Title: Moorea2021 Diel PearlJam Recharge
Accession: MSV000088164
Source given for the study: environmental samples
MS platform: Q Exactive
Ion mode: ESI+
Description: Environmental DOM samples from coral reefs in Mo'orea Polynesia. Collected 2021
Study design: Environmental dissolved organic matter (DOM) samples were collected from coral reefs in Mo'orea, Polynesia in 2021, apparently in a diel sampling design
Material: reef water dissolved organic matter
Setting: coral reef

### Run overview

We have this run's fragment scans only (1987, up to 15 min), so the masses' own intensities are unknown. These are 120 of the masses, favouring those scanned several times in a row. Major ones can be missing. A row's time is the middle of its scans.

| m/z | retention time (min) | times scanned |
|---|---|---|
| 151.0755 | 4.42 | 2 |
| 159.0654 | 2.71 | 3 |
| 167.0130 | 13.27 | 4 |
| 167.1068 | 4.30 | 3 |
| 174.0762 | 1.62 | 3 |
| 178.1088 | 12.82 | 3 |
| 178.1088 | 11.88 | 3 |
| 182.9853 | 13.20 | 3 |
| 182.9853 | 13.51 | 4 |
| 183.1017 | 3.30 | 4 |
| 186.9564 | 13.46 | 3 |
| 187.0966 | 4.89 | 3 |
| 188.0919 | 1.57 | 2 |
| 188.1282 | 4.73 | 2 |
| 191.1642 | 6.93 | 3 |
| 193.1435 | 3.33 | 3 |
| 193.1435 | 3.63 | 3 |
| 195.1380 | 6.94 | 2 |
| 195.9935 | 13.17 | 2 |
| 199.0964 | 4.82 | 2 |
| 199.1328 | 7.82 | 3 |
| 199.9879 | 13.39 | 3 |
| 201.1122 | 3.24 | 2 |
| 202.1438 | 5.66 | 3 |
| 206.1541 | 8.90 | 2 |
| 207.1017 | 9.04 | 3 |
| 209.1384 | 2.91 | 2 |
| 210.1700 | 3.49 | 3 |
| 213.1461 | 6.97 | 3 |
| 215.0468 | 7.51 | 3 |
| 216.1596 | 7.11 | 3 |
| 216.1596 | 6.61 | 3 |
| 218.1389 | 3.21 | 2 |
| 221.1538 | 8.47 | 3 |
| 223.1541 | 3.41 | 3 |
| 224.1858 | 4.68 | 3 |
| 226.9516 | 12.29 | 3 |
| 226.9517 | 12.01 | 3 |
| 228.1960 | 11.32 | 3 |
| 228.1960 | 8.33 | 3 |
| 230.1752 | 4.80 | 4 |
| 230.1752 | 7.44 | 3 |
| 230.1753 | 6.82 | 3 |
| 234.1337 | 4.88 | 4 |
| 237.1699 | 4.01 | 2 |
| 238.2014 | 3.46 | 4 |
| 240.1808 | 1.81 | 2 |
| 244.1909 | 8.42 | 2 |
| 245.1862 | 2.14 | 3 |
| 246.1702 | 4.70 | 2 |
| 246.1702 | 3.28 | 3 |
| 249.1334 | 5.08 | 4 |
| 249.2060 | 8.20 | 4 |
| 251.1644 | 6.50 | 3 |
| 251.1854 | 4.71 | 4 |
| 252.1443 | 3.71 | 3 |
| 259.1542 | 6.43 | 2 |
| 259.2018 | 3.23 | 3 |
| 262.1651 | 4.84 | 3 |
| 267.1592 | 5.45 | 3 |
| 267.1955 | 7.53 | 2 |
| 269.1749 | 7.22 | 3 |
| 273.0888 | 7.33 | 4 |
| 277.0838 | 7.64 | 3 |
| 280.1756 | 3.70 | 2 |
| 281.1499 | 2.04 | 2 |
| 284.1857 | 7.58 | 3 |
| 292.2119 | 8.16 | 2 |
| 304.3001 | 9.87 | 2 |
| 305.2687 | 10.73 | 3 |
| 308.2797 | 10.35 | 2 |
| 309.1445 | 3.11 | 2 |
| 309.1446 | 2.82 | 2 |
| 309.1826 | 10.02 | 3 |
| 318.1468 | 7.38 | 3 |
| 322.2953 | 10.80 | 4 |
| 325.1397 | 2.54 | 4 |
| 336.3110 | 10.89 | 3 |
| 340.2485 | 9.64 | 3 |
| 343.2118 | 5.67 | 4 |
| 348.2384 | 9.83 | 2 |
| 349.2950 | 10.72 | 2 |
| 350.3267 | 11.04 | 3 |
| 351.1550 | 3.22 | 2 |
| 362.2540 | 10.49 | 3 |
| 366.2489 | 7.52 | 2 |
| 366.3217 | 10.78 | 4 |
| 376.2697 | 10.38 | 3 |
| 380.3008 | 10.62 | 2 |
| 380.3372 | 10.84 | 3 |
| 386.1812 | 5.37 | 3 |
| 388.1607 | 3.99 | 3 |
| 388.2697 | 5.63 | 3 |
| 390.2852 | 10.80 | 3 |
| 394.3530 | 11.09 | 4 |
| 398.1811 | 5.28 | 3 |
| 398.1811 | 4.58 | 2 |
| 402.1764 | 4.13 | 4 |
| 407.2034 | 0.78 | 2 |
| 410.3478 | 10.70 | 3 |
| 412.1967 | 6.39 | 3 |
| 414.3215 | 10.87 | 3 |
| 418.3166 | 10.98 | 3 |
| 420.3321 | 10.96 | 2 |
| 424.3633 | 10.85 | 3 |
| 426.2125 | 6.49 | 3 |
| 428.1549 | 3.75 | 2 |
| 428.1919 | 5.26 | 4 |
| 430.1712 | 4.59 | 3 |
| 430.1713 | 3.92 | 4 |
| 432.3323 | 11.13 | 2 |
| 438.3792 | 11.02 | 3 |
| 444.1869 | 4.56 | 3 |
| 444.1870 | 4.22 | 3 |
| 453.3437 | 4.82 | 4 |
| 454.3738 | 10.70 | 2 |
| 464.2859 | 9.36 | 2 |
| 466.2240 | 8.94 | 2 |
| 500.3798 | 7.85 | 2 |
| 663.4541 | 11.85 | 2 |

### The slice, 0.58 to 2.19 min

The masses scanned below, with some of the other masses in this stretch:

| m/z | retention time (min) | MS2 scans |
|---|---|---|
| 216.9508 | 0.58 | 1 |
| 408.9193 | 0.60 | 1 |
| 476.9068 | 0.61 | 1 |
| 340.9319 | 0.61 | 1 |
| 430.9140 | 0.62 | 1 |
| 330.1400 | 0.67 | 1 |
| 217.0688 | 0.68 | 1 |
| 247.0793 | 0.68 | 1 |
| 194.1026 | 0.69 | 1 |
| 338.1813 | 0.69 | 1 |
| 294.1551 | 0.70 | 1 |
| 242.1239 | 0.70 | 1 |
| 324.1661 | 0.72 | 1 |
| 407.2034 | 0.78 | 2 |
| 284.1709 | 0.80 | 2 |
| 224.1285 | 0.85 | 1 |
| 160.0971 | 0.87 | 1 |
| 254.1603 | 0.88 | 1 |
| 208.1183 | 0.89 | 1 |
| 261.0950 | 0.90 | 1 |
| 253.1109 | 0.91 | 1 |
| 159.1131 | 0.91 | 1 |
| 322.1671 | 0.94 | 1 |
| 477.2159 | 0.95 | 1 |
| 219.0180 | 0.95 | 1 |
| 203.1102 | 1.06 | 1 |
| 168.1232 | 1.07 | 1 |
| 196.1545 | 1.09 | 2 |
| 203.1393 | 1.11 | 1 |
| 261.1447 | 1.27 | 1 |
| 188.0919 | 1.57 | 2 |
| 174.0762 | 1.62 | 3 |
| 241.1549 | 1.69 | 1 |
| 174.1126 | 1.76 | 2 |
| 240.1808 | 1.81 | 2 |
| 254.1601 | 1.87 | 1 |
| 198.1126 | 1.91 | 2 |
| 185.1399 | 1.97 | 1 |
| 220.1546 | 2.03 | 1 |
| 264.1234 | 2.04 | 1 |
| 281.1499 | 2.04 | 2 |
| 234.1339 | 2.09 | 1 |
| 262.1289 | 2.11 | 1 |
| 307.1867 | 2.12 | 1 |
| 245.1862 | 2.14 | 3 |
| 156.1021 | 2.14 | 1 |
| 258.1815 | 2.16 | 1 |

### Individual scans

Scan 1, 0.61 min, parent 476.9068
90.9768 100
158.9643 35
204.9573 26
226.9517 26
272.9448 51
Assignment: Likely inorganic or metal-containing ion. Estimated probability 0.80.

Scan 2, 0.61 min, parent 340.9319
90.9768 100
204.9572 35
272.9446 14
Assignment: Likely inorganic or metal-containing ion. Estimated probability 0.80.

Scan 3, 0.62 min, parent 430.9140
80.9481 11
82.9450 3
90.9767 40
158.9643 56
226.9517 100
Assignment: Likely salt cluster ion. Estimated probability 0.80.

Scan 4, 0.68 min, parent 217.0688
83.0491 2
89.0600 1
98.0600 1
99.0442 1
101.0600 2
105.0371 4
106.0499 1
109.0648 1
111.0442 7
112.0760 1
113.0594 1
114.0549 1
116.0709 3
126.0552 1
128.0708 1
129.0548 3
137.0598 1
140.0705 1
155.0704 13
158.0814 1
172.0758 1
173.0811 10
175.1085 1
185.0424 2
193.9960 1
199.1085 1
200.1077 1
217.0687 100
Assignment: Losses from the precursor: CH4O to 185.0424. Tentative composition C7H14NaO6+. A better scan would help confirm this.

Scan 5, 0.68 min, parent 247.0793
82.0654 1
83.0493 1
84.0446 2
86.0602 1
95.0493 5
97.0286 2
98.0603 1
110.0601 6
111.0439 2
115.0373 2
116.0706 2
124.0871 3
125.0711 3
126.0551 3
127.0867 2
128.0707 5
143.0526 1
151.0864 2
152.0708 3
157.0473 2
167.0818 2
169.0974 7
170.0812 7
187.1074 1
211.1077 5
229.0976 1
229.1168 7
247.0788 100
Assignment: Losses from the precursor: C5H8O4 to 115.0373. Tentative composition C8H16NaO7+. A better scan would help confirm this.

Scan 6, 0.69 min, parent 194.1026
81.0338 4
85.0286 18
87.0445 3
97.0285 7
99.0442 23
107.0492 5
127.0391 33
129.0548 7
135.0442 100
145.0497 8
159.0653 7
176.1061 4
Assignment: Tentative composition C7H16NO5+.

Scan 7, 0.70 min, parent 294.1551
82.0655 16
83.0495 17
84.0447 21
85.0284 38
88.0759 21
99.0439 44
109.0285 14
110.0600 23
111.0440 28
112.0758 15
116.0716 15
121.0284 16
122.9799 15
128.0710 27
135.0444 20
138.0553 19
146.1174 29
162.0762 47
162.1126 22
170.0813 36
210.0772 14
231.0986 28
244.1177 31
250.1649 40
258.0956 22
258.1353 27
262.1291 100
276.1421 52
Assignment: Ion formula C12H24NO7+; adduct and structure open. Estimated probability 0.91.

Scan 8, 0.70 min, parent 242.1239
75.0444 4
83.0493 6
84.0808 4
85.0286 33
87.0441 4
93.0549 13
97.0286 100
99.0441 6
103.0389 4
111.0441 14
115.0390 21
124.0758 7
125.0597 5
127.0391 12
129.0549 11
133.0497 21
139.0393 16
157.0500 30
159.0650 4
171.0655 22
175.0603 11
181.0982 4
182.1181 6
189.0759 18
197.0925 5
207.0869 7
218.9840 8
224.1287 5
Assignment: Ion formula C8H20NO7+; adduct and structure open. This ion alone may not settle the call. Estimated probability 0.96.

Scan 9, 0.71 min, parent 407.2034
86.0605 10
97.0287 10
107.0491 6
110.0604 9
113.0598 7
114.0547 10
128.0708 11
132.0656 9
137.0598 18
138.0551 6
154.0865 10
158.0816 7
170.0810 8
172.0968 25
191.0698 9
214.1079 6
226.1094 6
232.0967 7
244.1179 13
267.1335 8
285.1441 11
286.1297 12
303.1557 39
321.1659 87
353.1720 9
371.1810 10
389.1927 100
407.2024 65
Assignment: Losses from the precursor: H2O to 389.1927. Tentative composition C17H31N2O9+. A better scan would help confirm this. Estimated probability 0.62.

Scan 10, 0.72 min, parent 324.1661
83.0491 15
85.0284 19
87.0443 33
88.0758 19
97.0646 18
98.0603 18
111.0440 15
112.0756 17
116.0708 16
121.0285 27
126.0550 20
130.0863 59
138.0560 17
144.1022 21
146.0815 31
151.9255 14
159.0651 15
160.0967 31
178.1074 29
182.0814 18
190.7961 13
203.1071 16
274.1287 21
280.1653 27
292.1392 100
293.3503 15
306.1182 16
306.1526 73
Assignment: Losses from the precursor: CH4O to 292.1392, C6H10O4 to 178.1074, C6H12O6 to 144.1022. Likely formula C13H25NO8 ([M+H]+, ion C13H26NO8+). Estimated probability 0.77.

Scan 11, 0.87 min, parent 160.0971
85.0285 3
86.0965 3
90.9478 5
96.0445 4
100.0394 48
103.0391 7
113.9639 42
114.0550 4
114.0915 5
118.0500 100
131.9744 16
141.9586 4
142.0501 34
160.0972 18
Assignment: Losses from the precursor: C3H6 to 118.0500. Likely formula C7H13NO3 ([M+H]+, ion C7H14NO3+). Estimated probability 0.86.

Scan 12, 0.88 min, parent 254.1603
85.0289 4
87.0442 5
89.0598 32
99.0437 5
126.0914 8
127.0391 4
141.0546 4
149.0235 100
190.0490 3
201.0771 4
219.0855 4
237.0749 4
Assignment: Fragments with one fitting formula: 89.0598 C4H9O2+.

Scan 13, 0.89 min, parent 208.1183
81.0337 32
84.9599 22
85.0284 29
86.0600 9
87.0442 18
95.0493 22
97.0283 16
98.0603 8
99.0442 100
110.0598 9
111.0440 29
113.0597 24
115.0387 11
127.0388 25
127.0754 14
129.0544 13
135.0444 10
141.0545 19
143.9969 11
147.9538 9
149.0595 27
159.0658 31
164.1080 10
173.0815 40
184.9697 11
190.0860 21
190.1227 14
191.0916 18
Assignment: Assigned ions: 173.0815 C8H13O4+, 99.0442 C5H7O2+, 81.0337 C5H5O+. Ion formula C8H18NO5+; adduct and structure open. Estimated probability 1.00.

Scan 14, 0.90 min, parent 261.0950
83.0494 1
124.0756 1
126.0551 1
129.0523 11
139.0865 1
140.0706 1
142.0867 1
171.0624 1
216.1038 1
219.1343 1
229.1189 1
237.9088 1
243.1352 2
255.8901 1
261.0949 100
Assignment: Likely formula C9H18O7 ([M+Na]+, ion C9H18NaO7+). Estimated probability 0.95.

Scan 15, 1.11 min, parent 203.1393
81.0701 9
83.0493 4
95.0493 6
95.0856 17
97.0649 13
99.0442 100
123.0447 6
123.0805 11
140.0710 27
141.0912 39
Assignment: Peaks explained: 141.0912 C8H13O2+, 140.0710 C7H10NO2+, 99.0442 C5H7O2+, 95.0856 C7H11+. Tentative composition C9H19N2O3+. Estimated probability 0.84.

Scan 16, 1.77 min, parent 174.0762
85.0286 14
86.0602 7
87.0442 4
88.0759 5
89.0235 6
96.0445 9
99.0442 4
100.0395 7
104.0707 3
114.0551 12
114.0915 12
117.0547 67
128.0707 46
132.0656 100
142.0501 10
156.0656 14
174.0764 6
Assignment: Assigned product ions: 132.0656 C5H10NO3+, 128.0707 C6H10NO2+, 117.0547 C5H9O3+, 85.0286 C4H5O2+. Likely formula C7H11NO4 ([M+H]+, ion C7H12NO4+). Estimated probability 0.82.

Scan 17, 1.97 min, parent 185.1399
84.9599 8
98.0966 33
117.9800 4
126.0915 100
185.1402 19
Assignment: Ion formula C8H17N4O+; adduct and structure open. Estimated probability 0.97.

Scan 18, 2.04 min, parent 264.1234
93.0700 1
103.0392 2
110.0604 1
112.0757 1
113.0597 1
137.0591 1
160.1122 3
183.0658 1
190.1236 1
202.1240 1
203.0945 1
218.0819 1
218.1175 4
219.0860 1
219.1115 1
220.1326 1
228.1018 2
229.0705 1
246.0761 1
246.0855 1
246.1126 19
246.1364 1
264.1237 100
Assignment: Likely formula C14H17NO4 ([M+H]+, ion C14H18NO4+). Estimated probability 0.85.

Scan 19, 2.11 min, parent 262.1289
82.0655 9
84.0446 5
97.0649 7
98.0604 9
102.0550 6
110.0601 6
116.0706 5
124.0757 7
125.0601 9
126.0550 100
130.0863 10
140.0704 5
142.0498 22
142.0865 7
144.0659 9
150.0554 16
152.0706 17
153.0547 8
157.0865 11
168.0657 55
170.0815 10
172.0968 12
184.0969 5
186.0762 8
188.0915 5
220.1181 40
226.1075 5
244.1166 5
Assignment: Ion formula C11H20NO6+; adduct and structure open. Estimated probability 1.00.

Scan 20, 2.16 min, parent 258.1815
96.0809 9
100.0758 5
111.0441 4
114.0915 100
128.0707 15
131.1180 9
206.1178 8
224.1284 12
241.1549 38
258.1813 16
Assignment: Assigned ions: 241.1549 C12H21N2O3+, 128.0707 C6H10NO2+, 114.0915 C6H12NO+. Likely formula C12H23N3O3 ([M+H]+, ion C12H24N3O3+). Estimated probability 0.97. Class: Fatty Acyls.
Structure candidates for C12H23N3O3 [M+H]+, most likely first:
  NC(=O)CCCCCNC(=O)CCCCC(N)=O (in silico): 0.18
  something else: 0.82

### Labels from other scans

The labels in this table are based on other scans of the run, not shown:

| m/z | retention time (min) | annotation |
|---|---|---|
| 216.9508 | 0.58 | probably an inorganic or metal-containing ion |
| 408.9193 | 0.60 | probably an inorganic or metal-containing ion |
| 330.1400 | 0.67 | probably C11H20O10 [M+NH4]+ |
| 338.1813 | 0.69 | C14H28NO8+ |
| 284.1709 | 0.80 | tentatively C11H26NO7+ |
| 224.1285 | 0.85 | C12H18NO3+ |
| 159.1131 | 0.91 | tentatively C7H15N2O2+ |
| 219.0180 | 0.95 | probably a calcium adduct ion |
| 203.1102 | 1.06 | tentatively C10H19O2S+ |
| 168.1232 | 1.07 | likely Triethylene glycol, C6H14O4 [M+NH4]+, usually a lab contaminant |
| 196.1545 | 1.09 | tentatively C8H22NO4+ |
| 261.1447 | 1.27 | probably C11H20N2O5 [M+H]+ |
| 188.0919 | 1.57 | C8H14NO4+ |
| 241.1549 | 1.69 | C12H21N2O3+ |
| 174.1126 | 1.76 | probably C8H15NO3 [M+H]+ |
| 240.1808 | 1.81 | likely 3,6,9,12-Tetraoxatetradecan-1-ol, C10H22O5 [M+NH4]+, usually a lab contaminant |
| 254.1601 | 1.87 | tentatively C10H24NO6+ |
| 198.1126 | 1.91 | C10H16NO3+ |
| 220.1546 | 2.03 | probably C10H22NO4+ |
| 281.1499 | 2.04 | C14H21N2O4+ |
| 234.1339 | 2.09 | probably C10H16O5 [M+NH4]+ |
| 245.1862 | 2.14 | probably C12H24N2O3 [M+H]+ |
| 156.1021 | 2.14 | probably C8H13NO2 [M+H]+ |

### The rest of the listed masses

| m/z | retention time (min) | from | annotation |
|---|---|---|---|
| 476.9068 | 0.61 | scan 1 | probably an inorganic or metal-containing ion |
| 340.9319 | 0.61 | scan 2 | probably an inorganic or metal-containing ion |
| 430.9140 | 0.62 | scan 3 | probably a salt cluster ion |
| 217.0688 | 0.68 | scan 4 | tentatively C7H14NaO6+ |
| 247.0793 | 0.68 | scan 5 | tentatively C8H16NaO7+ |
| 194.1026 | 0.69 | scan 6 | tentatively C7H16NO5+ |
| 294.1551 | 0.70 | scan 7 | C12H24NO7+ |
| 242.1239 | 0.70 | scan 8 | probably C8H20NO7+ |
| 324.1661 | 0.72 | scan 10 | probably C13H25NO8 [M+H]+ |
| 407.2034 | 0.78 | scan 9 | tentatively C17H31N2O9+ |
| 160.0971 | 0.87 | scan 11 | probably C7H13NO3 [M+H]+ |
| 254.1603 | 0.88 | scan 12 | not assigned |
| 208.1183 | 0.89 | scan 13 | C8H18NO5+ |
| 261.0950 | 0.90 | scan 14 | probably C9H18O7 [M+Na]+ |
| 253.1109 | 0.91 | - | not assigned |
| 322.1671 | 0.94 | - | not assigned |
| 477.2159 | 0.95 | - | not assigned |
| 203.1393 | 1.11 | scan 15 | tentatively C9H19N2O3+ |
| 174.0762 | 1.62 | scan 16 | probably C7H11NO4 [M+H]+ |
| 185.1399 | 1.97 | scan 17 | C8H17N4O+ |
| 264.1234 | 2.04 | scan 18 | probably C14H17NO4 [M+H]+ |
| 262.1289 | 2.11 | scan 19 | C11H20NO6+ |
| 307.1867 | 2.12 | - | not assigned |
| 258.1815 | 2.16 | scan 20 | probably C12H23N3O3 [M+H]+ |